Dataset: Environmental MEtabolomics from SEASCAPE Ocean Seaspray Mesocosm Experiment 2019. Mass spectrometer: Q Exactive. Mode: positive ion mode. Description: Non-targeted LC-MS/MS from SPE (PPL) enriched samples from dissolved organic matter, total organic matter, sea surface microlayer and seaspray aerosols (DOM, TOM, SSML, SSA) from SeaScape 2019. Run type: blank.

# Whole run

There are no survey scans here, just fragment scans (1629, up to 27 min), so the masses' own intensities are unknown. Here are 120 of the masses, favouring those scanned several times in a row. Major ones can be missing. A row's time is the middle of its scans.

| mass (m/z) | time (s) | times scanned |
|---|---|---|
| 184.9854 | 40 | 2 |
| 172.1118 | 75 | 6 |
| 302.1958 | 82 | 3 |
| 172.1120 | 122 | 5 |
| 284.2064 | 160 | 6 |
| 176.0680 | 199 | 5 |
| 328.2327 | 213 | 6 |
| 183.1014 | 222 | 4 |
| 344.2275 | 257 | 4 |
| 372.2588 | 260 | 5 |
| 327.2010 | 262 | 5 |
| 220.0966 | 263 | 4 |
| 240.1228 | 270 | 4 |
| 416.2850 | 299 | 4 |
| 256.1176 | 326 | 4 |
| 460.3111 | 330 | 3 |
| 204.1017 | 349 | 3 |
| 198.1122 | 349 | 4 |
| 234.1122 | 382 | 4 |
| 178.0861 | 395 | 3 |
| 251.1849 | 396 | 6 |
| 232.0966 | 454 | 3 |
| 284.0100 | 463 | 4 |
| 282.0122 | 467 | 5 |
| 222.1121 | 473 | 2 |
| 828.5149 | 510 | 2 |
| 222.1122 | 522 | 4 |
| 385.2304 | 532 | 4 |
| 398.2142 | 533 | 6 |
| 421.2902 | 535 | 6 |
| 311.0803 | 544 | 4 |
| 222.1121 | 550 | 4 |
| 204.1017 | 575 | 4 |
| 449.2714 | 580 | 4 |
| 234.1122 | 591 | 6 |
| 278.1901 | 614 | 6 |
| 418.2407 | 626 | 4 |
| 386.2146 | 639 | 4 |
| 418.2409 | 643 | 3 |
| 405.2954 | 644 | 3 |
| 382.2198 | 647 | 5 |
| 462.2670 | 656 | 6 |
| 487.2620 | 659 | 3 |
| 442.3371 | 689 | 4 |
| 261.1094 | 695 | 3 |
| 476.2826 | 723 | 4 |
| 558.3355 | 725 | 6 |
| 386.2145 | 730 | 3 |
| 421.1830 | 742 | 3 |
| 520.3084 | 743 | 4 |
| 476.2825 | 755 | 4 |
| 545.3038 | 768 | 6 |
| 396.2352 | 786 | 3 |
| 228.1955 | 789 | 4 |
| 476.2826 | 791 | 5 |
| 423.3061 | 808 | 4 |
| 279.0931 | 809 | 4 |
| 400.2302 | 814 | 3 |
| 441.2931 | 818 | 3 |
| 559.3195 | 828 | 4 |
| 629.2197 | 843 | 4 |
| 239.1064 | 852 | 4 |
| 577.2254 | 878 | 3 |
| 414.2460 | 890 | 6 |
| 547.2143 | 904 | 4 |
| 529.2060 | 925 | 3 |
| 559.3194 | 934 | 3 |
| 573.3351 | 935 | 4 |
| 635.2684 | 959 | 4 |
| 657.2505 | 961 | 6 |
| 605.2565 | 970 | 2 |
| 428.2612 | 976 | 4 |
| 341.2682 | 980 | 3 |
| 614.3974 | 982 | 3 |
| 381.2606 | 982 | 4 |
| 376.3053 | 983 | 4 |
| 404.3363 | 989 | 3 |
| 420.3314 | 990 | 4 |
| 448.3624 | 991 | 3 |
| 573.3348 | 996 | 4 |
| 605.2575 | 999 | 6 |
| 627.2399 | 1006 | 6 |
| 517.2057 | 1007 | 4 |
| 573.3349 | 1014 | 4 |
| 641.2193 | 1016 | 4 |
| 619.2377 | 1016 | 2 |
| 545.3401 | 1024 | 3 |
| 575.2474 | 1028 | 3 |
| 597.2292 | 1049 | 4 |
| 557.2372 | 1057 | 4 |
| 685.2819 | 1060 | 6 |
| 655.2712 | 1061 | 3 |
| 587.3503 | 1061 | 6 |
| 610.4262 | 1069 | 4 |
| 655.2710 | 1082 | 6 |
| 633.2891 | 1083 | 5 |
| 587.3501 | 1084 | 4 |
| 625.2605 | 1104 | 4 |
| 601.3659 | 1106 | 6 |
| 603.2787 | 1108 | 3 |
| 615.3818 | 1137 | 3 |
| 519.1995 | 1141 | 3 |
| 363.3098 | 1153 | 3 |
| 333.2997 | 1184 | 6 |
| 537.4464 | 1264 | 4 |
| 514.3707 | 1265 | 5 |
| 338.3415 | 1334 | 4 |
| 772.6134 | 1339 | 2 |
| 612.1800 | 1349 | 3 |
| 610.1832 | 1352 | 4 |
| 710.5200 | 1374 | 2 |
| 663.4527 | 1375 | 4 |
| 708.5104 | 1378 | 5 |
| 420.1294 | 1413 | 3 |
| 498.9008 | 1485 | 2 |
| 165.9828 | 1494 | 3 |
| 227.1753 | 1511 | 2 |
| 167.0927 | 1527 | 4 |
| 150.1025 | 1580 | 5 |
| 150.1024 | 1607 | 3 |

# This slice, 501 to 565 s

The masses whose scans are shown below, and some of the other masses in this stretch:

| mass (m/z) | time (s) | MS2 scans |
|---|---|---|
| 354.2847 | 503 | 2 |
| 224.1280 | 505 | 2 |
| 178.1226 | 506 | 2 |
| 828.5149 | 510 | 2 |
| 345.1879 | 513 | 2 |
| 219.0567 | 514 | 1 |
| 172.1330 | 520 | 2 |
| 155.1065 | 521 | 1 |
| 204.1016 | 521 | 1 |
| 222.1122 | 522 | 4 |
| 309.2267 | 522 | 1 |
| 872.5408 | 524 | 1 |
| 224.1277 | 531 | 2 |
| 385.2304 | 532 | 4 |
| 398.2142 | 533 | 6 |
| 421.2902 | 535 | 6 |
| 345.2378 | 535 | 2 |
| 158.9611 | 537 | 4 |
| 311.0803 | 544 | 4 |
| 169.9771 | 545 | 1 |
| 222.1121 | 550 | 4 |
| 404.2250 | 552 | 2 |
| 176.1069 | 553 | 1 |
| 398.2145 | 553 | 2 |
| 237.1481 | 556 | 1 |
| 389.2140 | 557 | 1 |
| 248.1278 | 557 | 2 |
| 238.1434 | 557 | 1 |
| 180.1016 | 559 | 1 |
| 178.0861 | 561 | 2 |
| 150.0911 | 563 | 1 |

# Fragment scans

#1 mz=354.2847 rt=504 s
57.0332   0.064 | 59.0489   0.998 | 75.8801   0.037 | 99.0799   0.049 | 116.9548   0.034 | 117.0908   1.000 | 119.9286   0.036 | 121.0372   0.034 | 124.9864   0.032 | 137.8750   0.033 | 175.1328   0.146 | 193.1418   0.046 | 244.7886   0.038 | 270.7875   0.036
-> Ion C17H40NO6+, likely [M+NH4]+ of C17H36O6; structure open. Confidence 0.94.
Possible structures for C17H36O6 [M+NH4]+ (probability):
  CCOCC(C)OCC(C)OCC(C)OCC(C)OCC(C)O, p=46%
  CCOC(C)COC(C)COC(C)COC(C)COC(C)CO, p=29%
  not listed, p=25%
Peaks:
  175.1328 = C9H19O3+
  117.0908 = C6H13O2+
  99.0799 = C6H11O+
  59.0489 = C3H7O+
  57.0332 = C3H5O+

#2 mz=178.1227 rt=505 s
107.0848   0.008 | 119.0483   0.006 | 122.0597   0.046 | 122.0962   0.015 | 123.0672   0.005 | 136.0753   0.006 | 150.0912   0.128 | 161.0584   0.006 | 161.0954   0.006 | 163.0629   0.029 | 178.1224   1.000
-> Ion C11H16NO+, likely [M+H]+ of C11H15NO; structure open. Confidence 0.84.
Peaks:
  178.1224 = C11H16NO+ precursor
  161.0954 = C11H13O+ (loss of NH3)
  150.0912 = C9H12NO+ (loss of C2H4)
  136.0753 = C8H10NO+ (loss of C3H6)
  122.0962 = C8H12N+ (loss of C3H4O)
  122.0597 = C7H8NO+ (loss of C4H8)
  119.0483 = C8H7O+ (loss of C3H9N)
  107.0848 = C8H11+ (loss of C3H5NO)

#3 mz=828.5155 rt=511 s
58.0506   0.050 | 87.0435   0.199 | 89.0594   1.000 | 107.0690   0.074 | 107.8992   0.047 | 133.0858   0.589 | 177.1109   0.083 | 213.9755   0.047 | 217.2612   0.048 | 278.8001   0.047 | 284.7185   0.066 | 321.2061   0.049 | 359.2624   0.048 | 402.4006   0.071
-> Best ion formula, uncertain: C36H78NO19+. This ion alone may not settle the call. Confidence 0.62.
Peaks:
  321.2061 = C19H29O4+
  177.1109 = C8H17O4+
  133.0858 = C6H13O3+
  89.0594 = C4H9O2+
  87.0435 = C4H7O2+

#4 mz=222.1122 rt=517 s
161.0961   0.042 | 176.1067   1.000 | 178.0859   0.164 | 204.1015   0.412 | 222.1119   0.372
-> Ion C12H16NO3+, likely [M+H]+ of C12H15NO3; structure open. Confidence 0.87.
Peaks:
  222.1119 = C12H16NO3+ precursor
  204.1015 = C12H14NO2+ (loss of H2O)
  178.0859 = C10H12NO2+ (loss of C2H4O)
  176.1067 = C11H14NO+ (loss of CH2O2)
  161.0961 = C11H13O+ (loss of CH3NO2)

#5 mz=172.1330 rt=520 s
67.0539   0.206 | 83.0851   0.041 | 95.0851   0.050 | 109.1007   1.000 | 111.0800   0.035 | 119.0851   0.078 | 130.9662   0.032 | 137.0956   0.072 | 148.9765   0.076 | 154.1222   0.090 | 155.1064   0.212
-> Composition C9H18NO2+; not identified further. Confidence 1.00.
Peaks:
  155.1064 = C9H15O2+ (loss of NH3)
  154.1222 = C9H16NO+ (loss of H2O)
  137.0956 = C9H13O+ (loss of H2O + NH3)
  119.0851 = C9H11+ (loss of 2 H2O + NH3)
  109.1007 = C8H13+ (loss of CH5NO2)
  95.0851 = C7H11+ (loss of C2H7NO2)
  83.0851 = C6H11+ (loss of C3H7NO2)
  67.0539 = C5H7+

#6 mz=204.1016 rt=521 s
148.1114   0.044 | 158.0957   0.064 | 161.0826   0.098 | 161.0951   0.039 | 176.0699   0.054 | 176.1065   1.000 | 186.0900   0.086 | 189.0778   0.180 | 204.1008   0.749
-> Elutes with scan 4, and together they fit one molecule, C12H15NO3, as [M+H]+ there and [M+H-H2O]+ here. So this ion is probably C12H14NO2+.
Peaks:
  204.1008 = C12H14NO2+ precursor
  189.0778 = C11H11NO2+•
  186.0900 = C12H12NO+ (loss of H2O)
  176.1065 = C11H14NO+ (loss of CO)
  176.0699 = C10H10NO2+ (loss of C2H4)
  158.0957 = C11H12N+ (loss of CH2O2)
  148.1114 = C10H14N+ (loss of C2O2)

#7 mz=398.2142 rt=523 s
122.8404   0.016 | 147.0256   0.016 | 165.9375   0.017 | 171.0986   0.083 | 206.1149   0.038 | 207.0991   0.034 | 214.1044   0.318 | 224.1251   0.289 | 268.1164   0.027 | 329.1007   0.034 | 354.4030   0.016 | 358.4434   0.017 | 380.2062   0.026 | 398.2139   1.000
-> Ion C18H33NNaO7+, likely [M+Na]+ of C18H33NO7; structure open. Confidence 0.81.
Peaks:
  398.2139 = C18H33NNaO7+ precursor
  224.1251 = C10H19NNaO3+
  214.1044 = C8H17NNaO4+
  207.0991 = C10H16NaO3+
  206.1149 = C10H17NNaO2+
  171.0986 = C7H16NaO3+
  147.0256 = C3H8NaO5+

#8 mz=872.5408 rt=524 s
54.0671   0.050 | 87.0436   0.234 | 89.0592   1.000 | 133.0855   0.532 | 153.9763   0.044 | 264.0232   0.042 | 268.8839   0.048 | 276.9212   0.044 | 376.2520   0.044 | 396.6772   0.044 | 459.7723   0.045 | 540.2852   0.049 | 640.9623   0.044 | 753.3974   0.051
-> Small ions: 133.0855 C6H13O3+, 89.0592 C4H9O2+, 87.0436 C4H7O2+. Often a marker: 133.0855 (polyethylene glycol unit), 89.0592 (polyethylene glycol unit); isomers are possible.

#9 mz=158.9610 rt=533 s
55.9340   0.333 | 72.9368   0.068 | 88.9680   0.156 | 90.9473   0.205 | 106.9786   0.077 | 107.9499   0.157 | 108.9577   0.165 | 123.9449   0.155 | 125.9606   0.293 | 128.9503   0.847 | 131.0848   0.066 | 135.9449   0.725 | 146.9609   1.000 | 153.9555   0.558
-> Reads as inorganic or metal-containing ion. Confidence 0.80.

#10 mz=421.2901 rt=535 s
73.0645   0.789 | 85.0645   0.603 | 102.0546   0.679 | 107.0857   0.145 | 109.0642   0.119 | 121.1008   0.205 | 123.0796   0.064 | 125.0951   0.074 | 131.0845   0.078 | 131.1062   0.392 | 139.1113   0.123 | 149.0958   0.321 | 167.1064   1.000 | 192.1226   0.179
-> Formula candidates: C20H41N2O7+ 0.54. Under C20H41N2O7+: assigned product ions: 192.1226 C8H18NO4+, 167.1064 C10H15O2+, 149.0958 C10H13O+, 139.1113 C9H15O+, 131.1062 C7H15O2+, 131.0845 C10H11+, 125.0951 C8H13O+, 123.0796 C8H11O+, 121.1008 C9H13+, 109.0642 C7H9O+, 107.0857 C8H11+, 102.0546 C4H8NO2+, 85.0645 C5H9O+, 73.0645 C4H9O+.

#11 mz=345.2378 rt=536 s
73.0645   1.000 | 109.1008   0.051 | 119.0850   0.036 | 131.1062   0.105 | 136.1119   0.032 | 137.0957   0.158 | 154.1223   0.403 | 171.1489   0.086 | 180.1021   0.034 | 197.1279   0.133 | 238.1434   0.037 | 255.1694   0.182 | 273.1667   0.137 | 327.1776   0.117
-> Small ions: 171.1489 C9H19N2O+, 154.1223 C9H16NO+, 137.0957 C9H13O+, 131.1062 C7H15O2+, 109.1008 C8H13+, 73.0645 C4H9O+. Formula candidates: C17H33N2O5+ 0.46.

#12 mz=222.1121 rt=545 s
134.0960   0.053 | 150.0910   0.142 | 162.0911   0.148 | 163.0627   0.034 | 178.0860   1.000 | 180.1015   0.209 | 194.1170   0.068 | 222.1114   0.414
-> Composition C12H16NO3+; not identified further. Confidence 0.99.
Peaks:
  222.1114 = C12H16NO3+ precursor
  194.1170 = C11H16NO2+ (loss of CO)
  180.1015 = C10H14NO2+ (loss of C2H2O)
  178.0860 = C10H12NO2+ (loss of C2H4O)
  162.0911 = C10H12NO+ (loss of C2H4O2)
  150.0910 = C9H12NO+ (loss of C3H4O2)
  134.0960 = C9H12N+ (loss of C3H4O3)

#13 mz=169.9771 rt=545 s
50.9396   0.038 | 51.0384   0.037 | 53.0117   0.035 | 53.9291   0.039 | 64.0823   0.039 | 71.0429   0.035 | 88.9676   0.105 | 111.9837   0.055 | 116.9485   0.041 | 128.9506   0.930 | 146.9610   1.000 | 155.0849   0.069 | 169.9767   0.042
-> Reads as inorganic or metal-containing ion. Confidence 0.80.

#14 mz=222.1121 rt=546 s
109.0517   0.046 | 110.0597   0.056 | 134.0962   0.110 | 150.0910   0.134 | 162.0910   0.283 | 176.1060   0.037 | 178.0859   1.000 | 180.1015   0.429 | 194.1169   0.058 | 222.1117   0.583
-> Ion C12H16NO3+, likely [M+H]+ of C12H15NO3; structure open. Confidence 0.85.
Peaks:
  222.1117 = C12H16NO3+ precursor
  194.1169 = C11H16NO2+ (loss of CO)
  180.1015 = C10H14NO2+ (loss of C2H2O)
  178.0859 = C10H12NO2+ (loss of C2H4O)
  162.0910 = C10H12NO+ (loss of C2H4O2)
  150.0910 = C9H12NO+ (loss of C3H4O2)
  134.0962 = C9H12N+ (loss of C3H4O3)
  110.0597 = C6H8NO+

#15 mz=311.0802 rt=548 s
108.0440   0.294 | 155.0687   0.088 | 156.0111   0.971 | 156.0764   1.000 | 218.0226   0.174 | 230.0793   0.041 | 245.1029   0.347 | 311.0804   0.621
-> Level 2: Sulfadimethoxine | C12H14N4O4S | [M+H]+ | COc1nc(NS(=O)(=O)c2ccc(N)cc2)cc(OC)n1.
Peaks:
  311.0804 = C12H15N4O4S+ precursor
  245.1029 = C12H13N4O2+ (loss of H2O2S)
  218.0226 = C6H8N3O4S+ (loss of C6H7N)
  156.0764 = C6H10N3O2+
  156.0111 = C6H6NO2S+
  108.0440 = C6H6NO+

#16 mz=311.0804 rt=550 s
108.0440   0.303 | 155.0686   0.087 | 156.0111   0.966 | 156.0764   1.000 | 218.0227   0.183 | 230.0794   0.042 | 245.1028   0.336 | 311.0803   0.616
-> [M+H]+ of Sulfadimethoxine (C12H14N4O4S); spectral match. COc1cc(NS(=O)(=O)c2ccc(N)cc2)nc(OC)n1.
Peaks:
  311.0803 = C12H15N4O4S+ precursor
  245.1028 = C12H13N4O2+ (loss of H2O2S)
  218.0227 = C6H8N3O4S+ (loss of C6H7N)
  156.0764 = C6H10N3O2+
  156.0111 = C6H6NO2S+
  108.0440 = C6H6NO+

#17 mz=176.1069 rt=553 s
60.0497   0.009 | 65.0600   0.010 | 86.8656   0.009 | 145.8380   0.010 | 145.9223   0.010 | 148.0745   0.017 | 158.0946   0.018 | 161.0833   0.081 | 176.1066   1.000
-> Ion C11H14NO+, likely [M+H]+ of C11H13NO; structure open. Confidence 0.88.
Peaks:
  176.1066 = C11H14NO+ precursor
  161.0833 = C10H11NO+•
  148.0745 = C9H10NO+ (loss of C2H4)

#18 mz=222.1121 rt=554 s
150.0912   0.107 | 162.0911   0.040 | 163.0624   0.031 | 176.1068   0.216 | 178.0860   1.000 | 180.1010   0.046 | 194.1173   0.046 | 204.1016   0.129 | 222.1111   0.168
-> Ion C12H16NO3+, likely [M+H]+ of C12H15NO3; structure open. Confidence 0.83.
Peaks:
  222.1111 = C12H16NO3+ precursor
  204.1016 = C12H14NO2+ (loss of H2O)
  194.1173 = C11H16NO2+ (loss of CO)
  180.1010 = C10H14NO2+ (loss of C2H2O)
  178.0860 = C10H12NO2+ (loss of C2H4O)
  176.1068 = C11H14NO+ (loss of CH2O2)
  162.0911 = C10H12NO+ (loss of C2H4O2)
  150.0912 = C9H12NO+ (loss of C3H4O2)

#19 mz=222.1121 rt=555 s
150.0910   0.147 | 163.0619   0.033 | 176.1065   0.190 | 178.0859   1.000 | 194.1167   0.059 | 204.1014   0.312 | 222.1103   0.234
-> Ion C12H16NO3+, likely [M+H]+ of C12H15NO3; structure open. Confidence 0.83.
Peaks:
  222.1103 = C12H16NO3+ precursor
  204.1014 = C12H14NO2+ (loss of H2O)
  194.1167 = C11H16NO2+ (loss of CO)
  178.0859 = C10H12NO2+ (loss of C2H4O)
  176.1065 = C11H14NO+ (loss of CH2O2)
  150.0910 = C9H12NO+ (loss of C3H4O2)

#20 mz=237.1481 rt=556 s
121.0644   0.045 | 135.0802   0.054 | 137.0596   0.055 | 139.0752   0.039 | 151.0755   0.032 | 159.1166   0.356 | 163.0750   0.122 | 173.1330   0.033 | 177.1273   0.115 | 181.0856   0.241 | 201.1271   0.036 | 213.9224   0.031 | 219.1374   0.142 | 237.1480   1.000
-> Composition C14H21O3+; not identified further. Confidence 1.00.
Peaks:
  237.1480 = C14H21O3+ precursor
  219.1374 = C14H19O2+ (loss of H2O)
  201.1271 = C14H17O+ (loss of 2 H2O)
  181.0856 = C10H13O3+ (loss of C4H8)
  177.1273 = C12H17O+ (loss of C2H4O2)
  173.1330 = C13H17+ (loss of CH2O2 + H2O)
  163.0750 = C10H11O2+ (loss of C4H10O)
  159.1166 = C12H15+ (loss of C2H6O3)
  151.0755 = C9H11O2+ (loss of C5H10O)
  139.0752 = C8H11O2+ (loss of C6H10O)
  137.0596 = C8H9O2+
  135.0802 = C9H11O+
  121.0644 = C8H9O+

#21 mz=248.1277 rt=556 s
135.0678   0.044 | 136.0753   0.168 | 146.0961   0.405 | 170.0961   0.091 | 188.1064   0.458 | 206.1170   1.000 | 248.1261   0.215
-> Ion C14H18NO3+, likely [M+H]+ of C14H17NO3; structure open. Confidence 0.91.
Peaks:
  248.1261 = C14H18NO3+ precursor
  206.1170 = C12H16NO2+ (loss of C2H2O)
  188.1064 = C12H14NO+ (loss of C2H4O2)
  170.0961 = C12H12N+ (loss of C2H6O3)
  146.0961 = C10H12N+
  136.0753 = C8H10NO+

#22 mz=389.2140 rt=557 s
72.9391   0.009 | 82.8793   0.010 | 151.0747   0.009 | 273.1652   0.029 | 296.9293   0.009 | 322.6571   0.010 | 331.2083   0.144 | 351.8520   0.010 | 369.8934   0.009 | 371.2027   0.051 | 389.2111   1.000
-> Losses from the precursor: H2O to 371.2027. Formula candidates: C23H33O3S+ 0.37.

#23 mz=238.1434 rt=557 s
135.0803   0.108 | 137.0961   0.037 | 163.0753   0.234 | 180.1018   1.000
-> Composition C13H20NO3+; not identified further. Confidence 0.99.
Peaks:
  180.1018 = C10H14NO2+ (loss of C3H6O)
  163.0753 = C10H11O2+ (loss of C3H9NO)
  135.0803 = C9H11O+

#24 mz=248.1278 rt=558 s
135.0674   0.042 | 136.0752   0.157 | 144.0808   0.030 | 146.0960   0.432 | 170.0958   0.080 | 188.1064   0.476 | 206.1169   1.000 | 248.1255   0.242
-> Ion C14H18NO3+, likely [M+H]+ of C14H17NO3; structure open. Confidence 0.91.
Peaks:
  248.1255 = C14H18NO3+ precursor
  206.1169 = C12H16NO2+ (loss of C2H2O)
  188.1064 = C12H14NO+ (loss of C2H4O2)
  170.0958 = C12H12N+ (loss of C2H6O3)
  146.0960 = C10H12N+
  136.0752 = C8H10NO+

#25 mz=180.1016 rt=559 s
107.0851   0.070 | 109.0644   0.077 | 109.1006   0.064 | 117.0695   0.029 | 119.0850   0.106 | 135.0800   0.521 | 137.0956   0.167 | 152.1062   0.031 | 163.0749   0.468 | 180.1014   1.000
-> Composition C10H14NO2+; not identified further. Confidence 1.00.
Peaks:
  180.1014 = C10H14NO2+ precursor
  163.0749 = C10H11O2+ (loss of NH3)
  152.1062 = C9H14NO+ (loss of CO)
  137.0956 = C9H13O+ (loss of HNCO)
  135.0800 = C9H11O+ (loss of CH3NO)
  119.0850 = C9H11+ (loss of CH3NO2)
  117.0695 = C9H9+ (loss of CH5NO2)
  109.1006 = C8H13+ (loss of C2HNO2)
  109.0644 = C7H9O+ (loss of C3H5NO)
  107.0851 = C8H11+ (loss of C2H3NO2)

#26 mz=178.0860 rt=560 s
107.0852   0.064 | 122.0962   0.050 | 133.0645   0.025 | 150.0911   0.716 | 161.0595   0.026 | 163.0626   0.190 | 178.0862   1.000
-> Ion C10H12NO2+, likely [M+H]+ of C10H11NO2; structure open. Confidence 0.78.
Peaks:
  178.0862 = C10H12NO2+ precursor
  163.0626 = C9H9NO2+•
  150.0911 = C9H12NO+ (loss of CO)
  122.0962 = C8H12N+ (loss of C2O2)
  107.0852 = C8H11+ (loss of C2HNO2)

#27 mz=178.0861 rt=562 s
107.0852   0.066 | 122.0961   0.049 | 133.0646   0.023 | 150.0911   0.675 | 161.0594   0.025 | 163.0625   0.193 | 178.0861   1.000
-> Ion C10H12NO2+, likely [M+H]+ of C10H11NO2; structure open. Confidence 0.78.
Peaks:
  178.0861 = C10H12NO2+ precursor
  163.0625 = C9H9NO2+•
  150.0911 = C9H12NO+ (loss of CO)
  122.0961 = C8H12N+ (loss of C2O2)
  107.0852 = C8H11+ (loss of C2HNO2)

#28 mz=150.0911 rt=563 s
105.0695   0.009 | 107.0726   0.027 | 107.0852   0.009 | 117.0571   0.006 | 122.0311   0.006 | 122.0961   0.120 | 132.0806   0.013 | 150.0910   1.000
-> Composition C9H12NO+; not identified further. Confidence 1.00.
Peaks:
  150.0910 = C9H12NO+ precursor
  132.0806 = C9H10N+ (loss of H2O)
  122.0961 = C8H12N+ (loss of CO)
  107.0852 = C8H11+ (loss of HNCO)
  107.0726 = C7H9N+•
  105.0695 = C8H9+ (loss of CH3NO)

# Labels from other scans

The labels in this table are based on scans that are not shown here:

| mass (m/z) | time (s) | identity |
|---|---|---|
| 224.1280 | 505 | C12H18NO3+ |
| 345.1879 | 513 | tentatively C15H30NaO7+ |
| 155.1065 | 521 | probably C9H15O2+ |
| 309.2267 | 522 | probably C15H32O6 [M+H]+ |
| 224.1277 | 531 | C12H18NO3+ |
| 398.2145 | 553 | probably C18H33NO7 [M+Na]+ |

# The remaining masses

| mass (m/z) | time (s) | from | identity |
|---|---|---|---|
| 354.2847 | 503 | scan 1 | probably C17H36O6 [M+NH4]+ |
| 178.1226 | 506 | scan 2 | probably C11H15NO [M+H]+ |
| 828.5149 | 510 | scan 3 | tentatively C36H78NO19+, in a PEG-type series, so probably a contaminant |
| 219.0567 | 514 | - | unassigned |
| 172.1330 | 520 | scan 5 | C9H18NO2+ |
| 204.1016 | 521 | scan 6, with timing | probably [M+H-H2O]+ of the molecule that gives 222.1122 (C12H15NO3) |
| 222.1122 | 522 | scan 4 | probably C12H15NO3 [M+H]+ |
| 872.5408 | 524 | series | probably a PEG-type polymer or detergent, in a series with steps of C2H4O |
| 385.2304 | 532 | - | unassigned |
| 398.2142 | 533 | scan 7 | probably C18H33NO7 [M+Na]+ |
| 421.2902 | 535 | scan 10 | unassigned |
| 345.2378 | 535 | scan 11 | unassigned |
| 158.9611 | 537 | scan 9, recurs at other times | probably an inorganic or metal-containing ion (perhaps background, or a peak's tail) |
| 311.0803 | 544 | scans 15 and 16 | putatively Sulfadimethoxine, C12H14N4O4S [M+H]+, often an added standard |
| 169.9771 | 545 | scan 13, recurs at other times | probably an inorganic or metal-containing ion (perhaps background, or a peak's tail) |
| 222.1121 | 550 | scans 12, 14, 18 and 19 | probably C12H15NO3 [M+H]+ |
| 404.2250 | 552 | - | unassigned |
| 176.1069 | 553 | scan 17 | probably C11H13NO [M+H]+ |
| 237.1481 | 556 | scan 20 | C14H21O3+ |
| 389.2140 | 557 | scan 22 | unassigned |
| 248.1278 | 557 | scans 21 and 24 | probably C14H17NO3 [M+H]+ |
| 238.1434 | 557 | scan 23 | C13H20NO3+ |
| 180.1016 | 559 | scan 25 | C10H14NO2+ |
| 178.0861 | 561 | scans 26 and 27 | probably C10H11NO2 [M+H]+ |
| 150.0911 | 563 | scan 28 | C9H12NO+ |

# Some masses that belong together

- At 522 s, 2 masses probably come from one molecule, C12H15NO3: 222.1122 [M+H]+ and 204.1016 [M+H-H2O]+.